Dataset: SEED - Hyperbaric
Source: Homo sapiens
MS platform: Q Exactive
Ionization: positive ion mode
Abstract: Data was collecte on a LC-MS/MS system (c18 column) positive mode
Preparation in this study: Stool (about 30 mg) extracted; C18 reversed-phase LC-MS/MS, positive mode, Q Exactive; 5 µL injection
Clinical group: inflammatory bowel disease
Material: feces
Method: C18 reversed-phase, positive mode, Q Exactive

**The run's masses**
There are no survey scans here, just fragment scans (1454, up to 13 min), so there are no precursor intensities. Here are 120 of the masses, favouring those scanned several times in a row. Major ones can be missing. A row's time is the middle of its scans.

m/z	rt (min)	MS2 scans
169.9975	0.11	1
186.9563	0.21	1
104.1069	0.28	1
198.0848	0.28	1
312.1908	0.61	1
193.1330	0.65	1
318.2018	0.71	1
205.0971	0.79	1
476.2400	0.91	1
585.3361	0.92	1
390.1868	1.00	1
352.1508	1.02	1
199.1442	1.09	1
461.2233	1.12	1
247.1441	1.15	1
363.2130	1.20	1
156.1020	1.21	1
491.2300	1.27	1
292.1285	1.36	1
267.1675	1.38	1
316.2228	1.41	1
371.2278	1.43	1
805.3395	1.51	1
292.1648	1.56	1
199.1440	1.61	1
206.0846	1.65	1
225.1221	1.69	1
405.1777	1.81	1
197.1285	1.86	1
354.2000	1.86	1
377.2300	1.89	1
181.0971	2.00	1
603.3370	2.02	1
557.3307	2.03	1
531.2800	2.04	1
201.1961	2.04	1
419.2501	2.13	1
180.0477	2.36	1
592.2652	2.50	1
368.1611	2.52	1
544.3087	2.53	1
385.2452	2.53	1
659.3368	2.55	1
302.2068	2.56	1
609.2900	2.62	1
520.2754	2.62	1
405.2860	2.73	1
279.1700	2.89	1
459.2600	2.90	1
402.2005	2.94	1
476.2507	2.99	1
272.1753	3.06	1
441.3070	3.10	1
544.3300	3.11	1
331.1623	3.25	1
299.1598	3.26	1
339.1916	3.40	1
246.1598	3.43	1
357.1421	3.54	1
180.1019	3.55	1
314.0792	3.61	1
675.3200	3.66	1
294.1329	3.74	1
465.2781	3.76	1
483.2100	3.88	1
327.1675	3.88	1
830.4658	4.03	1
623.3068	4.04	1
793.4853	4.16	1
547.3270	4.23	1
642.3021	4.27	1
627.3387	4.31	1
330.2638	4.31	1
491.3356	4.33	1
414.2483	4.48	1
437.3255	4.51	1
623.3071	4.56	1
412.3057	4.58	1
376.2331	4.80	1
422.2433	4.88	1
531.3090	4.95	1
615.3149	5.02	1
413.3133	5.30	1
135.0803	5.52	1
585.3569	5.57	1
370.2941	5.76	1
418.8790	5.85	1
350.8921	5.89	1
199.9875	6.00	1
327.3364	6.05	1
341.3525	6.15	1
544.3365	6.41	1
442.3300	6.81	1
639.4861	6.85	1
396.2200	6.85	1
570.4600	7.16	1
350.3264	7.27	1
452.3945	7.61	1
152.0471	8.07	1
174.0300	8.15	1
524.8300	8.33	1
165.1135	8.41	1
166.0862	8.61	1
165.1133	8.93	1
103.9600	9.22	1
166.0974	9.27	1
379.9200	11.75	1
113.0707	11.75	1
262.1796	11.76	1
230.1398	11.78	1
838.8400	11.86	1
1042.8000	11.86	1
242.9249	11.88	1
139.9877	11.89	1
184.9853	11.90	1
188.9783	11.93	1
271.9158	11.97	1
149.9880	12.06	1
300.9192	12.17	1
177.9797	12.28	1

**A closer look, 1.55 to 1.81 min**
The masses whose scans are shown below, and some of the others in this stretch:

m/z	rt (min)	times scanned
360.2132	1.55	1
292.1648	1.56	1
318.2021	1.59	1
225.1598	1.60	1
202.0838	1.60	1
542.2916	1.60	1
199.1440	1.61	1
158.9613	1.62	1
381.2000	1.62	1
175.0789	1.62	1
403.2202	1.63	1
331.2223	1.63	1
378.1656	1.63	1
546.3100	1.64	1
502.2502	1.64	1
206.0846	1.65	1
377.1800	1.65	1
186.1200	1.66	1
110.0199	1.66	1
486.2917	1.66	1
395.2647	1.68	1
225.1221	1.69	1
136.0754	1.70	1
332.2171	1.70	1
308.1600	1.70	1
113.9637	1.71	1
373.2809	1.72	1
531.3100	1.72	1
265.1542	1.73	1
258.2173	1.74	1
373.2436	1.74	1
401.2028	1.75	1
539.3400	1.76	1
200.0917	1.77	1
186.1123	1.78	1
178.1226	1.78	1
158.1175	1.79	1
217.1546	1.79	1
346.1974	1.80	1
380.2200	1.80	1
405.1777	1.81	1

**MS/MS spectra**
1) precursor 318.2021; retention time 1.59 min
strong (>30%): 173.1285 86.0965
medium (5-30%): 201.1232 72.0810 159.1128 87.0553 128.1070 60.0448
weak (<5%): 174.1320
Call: C14H28N3O5+; most likely C14H27N3O5 as [M+H]+. No structure assigned. Class: Carboxylic acids and derivatives.
Peaks: 60.0448 C2H6NO+; 72.0810 C4H10N+; 86.0965 C5H12N+; 87.0553 C3H7N2O+; 128.1070 C7H14NO+ (C7H14N2O4 lost); 159.1128 C7H15N2O2+ (C7H13NO3 lost); 173.1285 C8H17N2O2+ (C6H11NO3 lost); 201.1232 C9H17N2O3+ (C5H11NO2 lost)
Ranked candidates for C14H27N3O5 [M+H]+: Ser-Ile-Val, CCC(C)C(NC(=O)C(N)CO)C(=O)NC(C(=O)O)C(C)C: 0.35; Ser-Leu-Val, CC(C)CC(NC(=O)C(N)CO)C(=O)NC(C(=O)O)C(C)C: 0.11; not listed: 0.54

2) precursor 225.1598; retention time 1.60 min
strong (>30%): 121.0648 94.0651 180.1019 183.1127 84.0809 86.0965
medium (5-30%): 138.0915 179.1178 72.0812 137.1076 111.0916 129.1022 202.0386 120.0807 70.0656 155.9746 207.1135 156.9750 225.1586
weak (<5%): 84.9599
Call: C12H21N2O2+; most likely C12H17NO2 as [M+NH4]+. No structure assigned.
Peaks: 70.0656 C4H8N+ (C8H13NO2 lost); 72.0812 C4H10N+ (C8H11NO2 lost); 84.0809 C5H10N+ (C7H11NO2 lost); 86.0965 C5H12N+ (C7H9NO2 lost); 94.0651 C6H8N+ (C6H13NO2 lost); 111.0916 C6H11N2+ (C6H10O2 lost); 120.0807 C8H10N+ (C4H11NO2 lost); 121.0648 C8H9O+ (C4H12N2O lost); 129.1022 C6H13N2O+ (C6H8O lost); 137.1076 C8H13N2+ (C4H8O2 lost); 138.0915 C8H12NO+ (C4H9NO lost); 179.1178 C10H15N2O+ (C2H6O lost); 180.1019 C10H14NO2+ (C2H7N lost); 183.1127 C9H15N2O2+ (C3H6 lost); 225.1586 C12H21N2O2+ precursor

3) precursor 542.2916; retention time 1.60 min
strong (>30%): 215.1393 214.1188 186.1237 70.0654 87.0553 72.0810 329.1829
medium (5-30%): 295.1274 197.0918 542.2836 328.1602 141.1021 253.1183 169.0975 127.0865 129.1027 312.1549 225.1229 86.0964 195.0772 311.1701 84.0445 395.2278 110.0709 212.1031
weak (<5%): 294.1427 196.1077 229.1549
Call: Fragments with one fitting formula: 169.0975 C8H13N2O2+, 141.1021 C7H13N2O+, 129.1027 C6H13N2O+, 127.0865 C6H11N2O+, 110.0709 C5H8N3+, 87.0553 C3H7N2O+, 86.0964 C5H12N+, 84.0445 C4H6NO+, 72.0810 C4H10N+, 70.0654 C4H8N+.

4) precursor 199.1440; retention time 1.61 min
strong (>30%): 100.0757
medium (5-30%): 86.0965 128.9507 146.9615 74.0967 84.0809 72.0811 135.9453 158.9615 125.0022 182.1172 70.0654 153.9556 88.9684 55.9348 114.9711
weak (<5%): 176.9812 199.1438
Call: Ion formula C10H19N2O2+; adduct and structure open.
Peaks: 70.0654 C4H8N+ (C6H11NO2 lost); 72.0811 C4H10N+ (C6H9NO2 lost); 74.0967 C4H12N+ (C6H7NO2 lost); 84.0809 C5H10N+ (C5H9NO2 lost); 86.0965 C5H12N+ (C5H7NO2 lost); 100.0757 C5H10NO+ (C5H9NO lost); 182.1172 C10H16NO2+ (NH3 lost); 199.1438 C10H19N2O2+ precursor

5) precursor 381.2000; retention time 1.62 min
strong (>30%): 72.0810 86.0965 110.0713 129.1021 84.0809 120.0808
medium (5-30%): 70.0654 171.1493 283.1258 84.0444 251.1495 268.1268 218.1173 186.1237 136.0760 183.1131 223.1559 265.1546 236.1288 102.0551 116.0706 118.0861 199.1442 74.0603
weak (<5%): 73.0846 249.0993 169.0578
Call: Fragments with one fitting formula: 171.1493 C9H19N2O+, 136.0760 C8H10NO+, 129.1021 C6H13N2O+, 120.0808 C8H10N+, 118.0861 C5H12NO2+, 116.0706 C5H10NO2+, 110.0713 C5H8N3+, 102.0551 C4H8NO2+, 86.0965 C5H12N+, 84.0809 C5H10N+, 84.0444 C4H6NO+, 74.0603 C3H8NO+, 72.0810 C4H10N+, 70.0654 C4H8N+.

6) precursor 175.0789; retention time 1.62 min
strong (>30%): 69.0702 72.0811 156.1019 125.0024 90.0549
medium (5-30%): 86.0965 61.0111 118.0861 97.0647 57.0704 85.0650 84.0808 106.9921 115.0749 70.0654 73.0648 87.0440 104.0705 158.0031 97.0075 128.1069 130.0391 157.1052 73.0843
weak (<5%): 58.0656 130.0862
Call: Fragments with one fitting formula: 97.0647 C6H9O+, 87.0440 C4H7O2+, 85.0650 C5H9O+, 73.0648 C4H9O+, 69.0702 C5H9+, 57.0704 C4H9+.

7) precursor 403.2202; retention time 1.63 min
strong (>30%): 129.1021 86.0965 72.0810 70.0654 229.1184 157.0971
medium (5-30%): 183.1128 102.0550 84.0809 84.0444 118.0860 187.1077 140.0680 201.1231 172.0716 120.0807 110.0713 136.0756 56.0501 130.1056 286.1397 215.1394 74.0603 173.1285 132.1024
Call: C17H31N4O7+; most likely C17H30N4O7 as [M+H]+. No structure assigned.
Peaks: 56.0501 C3H6N+; 70.0654 C4H8N+; 72.0810 C4H10N+; 74.0603 C3H8NO+; 84.0444 C4H6NO+; 84.0809 C5H10N+; 86.0965 C5H12N+; 102.0550 C4H8NO2+; 110.0713 C5H8N3+; 118.0860 C5H12NO2+; 120.0807 C8H10N+; 129.1021 C6H13N2O+; 132.1024 C6H14NO2+; 136.0756 C8H10NO+; 157.0971 C7H13N2O2+; 172.0716 C6H10N3O3+; 173.1285 C8H17N2O2+; 183.1128 C9H15N2O2+; 187.1077 C8H15N2O3+; 201.1231 C9H17N2O3+; 215.1394 C10H19N2O3+ (C7H12N2O4 lost); 229.1184 C10H17N2O4+ (C7H14N2O3 lost); 286.1397 C12H20N3O5+ (C5H11NO2 lost)

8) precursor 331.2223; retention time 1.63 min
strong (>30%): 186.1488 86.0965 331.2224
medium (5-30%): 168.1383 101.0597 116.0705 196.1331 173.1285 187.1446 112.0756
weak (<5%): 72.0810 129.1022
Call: C16H31N2O5+; most likely C16H30N2O5 as [M+H]+. No structure assigned. Class: Carboxylic acids and derivatives.
Peaks: 72.0810 C4H10N+; 86.0965 C5H12N+; 101.0597 C5H9O2+; 112.0756 C6H10NO+; 116.0705 C5H10NO2+; 129.1022 C6H13N2O+; 168.1383 C10H18NO+ (C6H13NO4 lost); 173.1285 C8H17N2O2+ (C8H14O3 lost); 186.1488 C10H20NO2+ (C6H11NO3 lost); 187.1446 C9H19N2O2+ (C7H12O3 lost); 196.1331 C11H18NO2+ (C5H13NO3 lost); 331.2224 C16H31N2O5+ precursor

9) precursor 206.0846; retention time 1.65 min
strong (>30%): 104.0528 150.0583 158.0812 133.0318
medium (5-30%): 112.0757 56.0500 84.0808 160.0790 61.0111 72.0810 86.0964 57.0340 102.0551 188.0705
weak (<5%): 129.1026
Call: C8H15NO3S, [M+H]+, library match (level 2). SMILES CCC(=O)NC(CCSC)C(=O)O.
Peaks: 56.0500 C3H6N+ (C5H10O3S lost); 57.0340 C3H5O+ (C5H11NO2S lost); 61.0111 C2H5S+ (C6H11NO3 lost); 102.0551 C4H8NO2+ (C4H8OS lost); 104.0528 C4H10NS+ (C4H6O3 lost); 112.0757 C6H10NO+ (C2H6O2S lost); 133.0318 C5H9O2S+ (*C(CCSC)C(=O)O); 150.0583 C5H12NO2S+ (*NC(CCSC)C(=O)O); 158.0812 C7H12NO3+ (CH4S lost); 160.0790 C7H14NOS+ (CH2O2 lost)

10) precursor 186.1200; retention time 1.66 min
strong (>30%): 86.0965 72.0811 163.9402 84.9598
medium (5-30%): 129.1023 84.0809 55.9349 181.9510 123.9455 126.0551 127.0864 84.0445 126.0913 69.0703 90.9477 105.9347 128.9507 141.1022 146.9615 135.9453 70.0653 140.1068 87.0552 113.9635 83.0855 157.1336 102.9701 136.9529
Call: Fragments with one fitting formula: 86.0965 C5H12N+, 72.0811 C4H10N+.

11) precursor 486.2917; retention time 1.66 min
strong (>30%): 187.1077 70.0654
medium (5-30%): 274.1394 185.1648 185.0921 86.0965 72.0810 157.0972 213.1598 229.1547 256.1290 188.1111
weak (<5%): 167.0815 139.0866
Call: C22H40N5O7+; most likely C22H39N5O7 as [M+H]+. No structure assigned. Class: Polypeptides.
Peaks: 70.0654 C4H8N+; 72.0810 C4H10N+; 86.0965 C5H12N+; 139.0866 C7H11N2O+; 157.0972 C7H13N2O2+; 167.0815 C8H11N2O2+; 185.0921 C8H13N2O3+; 185.1648 C10H21N2O+; 187.1077 C8H15N2O3+; 213.1598 C11H21N2O2+; 229.1547 C11H21N2O3+; 256.1290 C11H18N3O4+; 274.1394 C11H20N3O5+
Ranked candidates for C22H39N5O7 [M+H]+: CC(C)CC(NC(=O)C(N)C(C)C)C(=O)NC(CO)C(=O)N1CCCC1C(=O)NC(C)C(=O)O: 0.11; CCC(C)C(NC(=O)C(N)C(C)C)C(=O)NC(CO)C(=O)N1CCCC1C(=O)NC(C)C(=O)O (in silico): 0.03; not listed: 0.86

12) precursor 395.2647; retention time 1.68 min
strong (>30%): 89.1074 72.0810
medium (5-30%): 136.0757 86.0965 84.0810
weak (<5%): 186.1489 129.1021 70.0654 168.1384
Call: Tentative composition C18H36N4NaO4+. This ion alone may not settle the call.
Peaks: 70.0654 C4H8N+; 72.0810 C4H10N+; 84.0810 C5H10N+; 86.0965 C5H12N+; 89.1074 C4H13N2+; 129.1021 C6H13N2O+; 136.0757 C8H10NO+; 168.1384 C10H18NO+; 186.1489 C10H20NO2+

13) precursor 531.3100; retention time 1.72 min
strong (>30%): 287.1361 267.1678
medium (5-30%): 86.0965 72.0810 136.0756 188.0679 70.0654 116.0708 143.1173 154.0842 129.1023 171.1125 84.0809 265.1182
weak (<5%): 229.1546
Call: Ranked ion formulas (unconfirmed): C26H47N2O7S+ 0.50. Under C26H47N2O7S+: fragments: 265.1182 C13H17N2O4+, 229.1546 C11H21N2O3+, 171.1125 C8H15N2O2+, 143.1173 C7H15N2O+, 136.0756 C8H10NO+, 129.1023 C6H13N2O+, 116.0708 C5H10NO2+, 86.0965 C5H12N+, 84.0809 C5H10N+, 72.0810 C4H10N+, 70.0654 C4H8N+.

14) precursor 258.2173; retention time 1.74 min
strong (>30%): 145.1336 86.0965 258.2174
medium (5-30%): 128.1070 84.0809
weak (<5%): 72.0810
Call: Level 3: related to the [M+H]+ ion of isoleucyl-lysine, CCC(C)C(N)C(=O)NC(CCCCN)C(=O)O, with +CH2 -O (-1.9793 Da). Ion C13H28N3O2+, neutral C13H27N3O2. The link is tentative.
Peaks: 72.0810 C4H10N+ (C9H18N2O2 lost); 84.0809 C5H10N+ (C8H18N2O2 lost); 86.0965 C5H12N+ (C8H16N2O2 lost); 128.1070 C7H14NO+ (C6H14N2O lost); 145.1336 C7H17N2O+ (C6H11NO lost); 258.2174 C13H28N3O2+ precursor

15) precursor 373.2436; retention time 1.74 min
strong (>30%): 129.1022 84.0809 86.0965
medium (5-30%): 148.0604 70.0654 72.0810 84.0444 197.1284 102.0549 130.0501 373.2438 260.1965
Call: C17H33N4O5+; most likely C17H32N4O5 as [M+H]+. No structure assigned.
Peaks: 70.0654 C4H8N+; 72.0810 C4H10N+; 84.0444 C4H6NO+; 84.0809 C5H10N+; 86.0965 C5H12N+; 102.0549 C4H8NO2+; 129.1022 C6H13N2O+; 130.0501 C5H8NO3+; 148.0604 C5H10NO4+; 197.1284 C10H17N2O2+ (C7H16N2O3 lost); 260.1965 C12H26N3O3+ (C5H7NO2 lost); 373.2438 C17H33N4O5+ precursor

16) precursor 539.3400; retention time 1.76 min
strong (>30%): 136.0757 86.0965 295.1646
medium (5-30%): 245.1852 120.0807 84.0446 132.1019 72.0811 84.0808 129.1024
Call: Fragments with one fitting formula: 136.0757 C8H10NO+, 132.1019 C6H14NO2+, 129.1024 C6H13N2O+, 120.0807 C8H10N+, 86.0965 C5H12N+, 84.0808 C5H10N+, 84.0446 C4H6NO+, 72.0811 C4H10N+.

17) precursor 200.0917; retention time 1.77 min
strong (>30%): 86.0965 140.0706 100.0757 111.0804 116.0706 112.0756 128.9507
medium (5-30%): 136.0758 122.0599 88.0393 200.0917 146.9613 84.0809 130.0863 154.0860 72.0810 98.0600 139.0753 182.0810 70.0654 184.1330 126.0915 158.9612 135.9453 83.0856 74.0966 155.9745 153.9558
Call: C9H14NO4+; most likely C9H13NO4 as [M+H]+. No structure assigned.
Peaks: 70.0654 C4H8N+ (C5H6O4 lost); 72.0810 C4H10N+ (C5H4O4 lost); 83.0856 C6H11+ (C3H3NO4 lost); 84.0809 C5H10N+ (C4H4O4 lost); 86.0965 C5H12N+ (C4H2O4 lost); 88.0393 C3H6NO2+ (C6H8O2 lost); 98.0600 C5H8NO+ (C4H6O3 lost); 100.0757 C5H10NO+ (C4H4O3 lost); 111.0804 C7H11O+ (C2H3NO3 lost); 112.0756 C6H10NO+ (C3H4O3 lost); 116.0706 C5H10NO2+ (C4H4O2 lost); 122.0599 C7H8NO+ (C2H6O3 lost); 126.0915 C7H12NO+ (C2H2O3 lost); 130.0863 C6H12NO2+ (C3H2O2 lost); 136.0758 C8H10NO+ (CH2O2 + H2O lost); 139.0753 C8H11O2+ (CH3NO2 lost); 140.0706 C7H10NO2+ (C2H4O2 lost); 154.0860 C8H12NO2+ (CH2O2 lost); 182.0810 C9H12NO3+ (H2O lost); 200.0917 C9H14NO4+ precursor
Ranked candidates for C9H13NO4 [M+H]+: 2-(4-acetyl-5-methyl-2-oxopyrrolidin-3-yl)acetic acid, CC(=O)C1C(C)NC(=O)C1CC(=O)O: 0.09; 1-(2-oxobutanoyl)pyrrolidine-2-carboxylic acid, CCC(=O)C(=O)N1CCCC1C(=O)O: 0.09; not listed: 0.82

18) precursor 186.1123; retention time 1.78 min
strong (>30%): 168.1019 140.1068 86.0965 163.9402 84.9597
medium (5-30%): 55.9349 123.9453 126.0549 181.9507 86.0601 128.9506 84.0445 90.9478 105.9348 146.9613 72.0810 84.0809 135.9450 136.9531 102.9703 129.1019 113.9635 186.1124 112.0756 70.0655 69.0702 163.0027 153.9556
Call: Ion formula C9H16NO3+; adduct and structure open.
Peaks: 69.0702 C5H9+ (C4H7NO3 lost); 70.0655 C4H8N+ (C5H8O3 lost); 72.0810 C4H10N+ (C5H6O3 lost); 84.0445 C4H6NO+ (C5H10O2 lost); 84.0809 C5H10N+ (C4H6O3 lost); 86.0601 C4H8NO+ (C5H8O2 lost); 86.0965 C5H12N+ (C4H4O3 lost); 112.0756 C6H10NO+ (C3H6O2 lost); 126.0549 C6H8NO2+ (C3H8O lost); 140.1068 C8H14NO+ (CH2O2 lost); 168.1019 C9H14NO2+ (H2O lost); 186.1124 C9H16NO3+ precursor

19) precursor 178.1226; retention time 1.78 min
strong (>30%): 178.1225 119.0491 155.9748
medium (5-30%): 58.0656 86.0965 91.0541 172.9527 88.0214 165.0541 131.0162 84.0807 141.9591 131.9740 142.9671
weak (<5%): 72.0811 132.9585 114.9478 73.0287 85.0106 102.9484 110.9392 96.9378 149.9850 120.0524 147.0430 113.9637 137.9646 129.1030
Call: Ion formula C11H16NO+; adduct and structure open.
Peaks: 58.0656 C3H8N+ (C8H8O lost); 72.0811 C4H10N+ (C7H6O lost); 84.0807 C5H10N+ (C6H6O lost); 86.0965 C5H12N+ (C6H4O lost); 91.0541 C7H7+ (C4H9NO lost); 119.0491 C8H7O+ (C3H9N lost); 178.1225 C11H16NO+ precursor
Ranked candidates for C11H16NO [M]+: trimethyl(phenacyl)azanium, C[N+](C)(C)CC(=O)c1ccccc1: 0.36; not listed: 0.64

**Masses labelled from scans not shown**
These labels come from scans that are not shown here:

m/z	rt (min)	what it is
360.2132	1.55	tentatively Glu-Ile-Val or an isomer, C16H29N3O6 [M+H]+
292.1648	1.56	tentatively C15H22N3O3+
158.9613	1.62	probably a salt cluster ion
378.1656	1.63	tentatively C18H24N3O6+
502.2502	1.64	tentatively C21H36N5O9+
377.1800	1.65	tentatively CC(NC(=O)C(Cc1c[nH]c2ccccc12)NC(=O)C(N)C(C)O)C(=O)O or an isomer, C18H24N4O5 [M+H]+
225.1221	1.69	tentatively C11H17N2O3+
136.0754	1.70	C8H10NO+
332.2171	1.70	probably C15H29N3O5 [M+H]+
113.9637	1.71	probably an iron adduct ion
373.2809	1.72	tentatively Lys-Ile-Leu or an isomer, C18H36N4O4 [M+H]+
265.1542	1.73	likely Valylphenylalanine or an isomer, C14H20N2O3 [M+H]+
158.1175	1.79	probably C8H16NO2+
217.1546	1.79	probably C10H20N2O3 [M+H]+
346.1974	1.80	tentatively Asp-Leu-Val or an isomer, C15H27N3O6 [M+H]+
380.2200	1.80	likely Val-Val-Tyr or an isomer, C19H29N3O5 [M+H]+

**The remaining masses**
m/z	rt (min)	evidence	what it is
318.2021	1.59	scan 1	probably C14H27N3O5 [M+H]+
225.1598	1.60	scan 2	probably C12H17NO2 [M+NH4]+
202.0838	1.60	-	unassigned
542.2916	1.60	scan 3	unassigned
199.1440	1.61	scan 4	C10H19N2O2+
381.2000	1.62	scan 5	unassigned
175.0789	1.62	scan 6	unassigned
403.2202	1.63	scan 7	probably C17H30N4O7 [M+H]+
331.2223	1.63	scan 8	probably C16H30N2O5 [M+H]+
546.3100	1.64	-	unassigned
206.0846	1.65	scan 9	putatively CCC(=O)NC(CCSC)C(=O)O, C8H15NO3S [M+H]+
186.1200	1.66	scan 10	unassigned
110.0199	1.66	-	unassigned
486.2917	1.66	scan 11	probably C22H39N5O7 [M+H]+
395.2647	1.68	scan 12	tentatively C18H36N4NaO4+
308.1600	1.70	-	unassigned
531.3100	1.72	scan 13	unassigned
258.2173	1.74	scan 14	probably C13H27N3O2 [M+H]+
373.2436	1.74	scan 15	probably C17H32N4O5 [M+H]+
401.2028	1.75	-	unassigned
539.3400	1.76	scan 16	unassigned
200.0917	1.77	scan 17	probably C9H13NO4 [M+H]+
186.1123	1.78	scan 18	C9H16NO3+
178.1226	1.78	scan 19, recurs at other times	C11H16NO+ (perhaps background, or a peak's tail)
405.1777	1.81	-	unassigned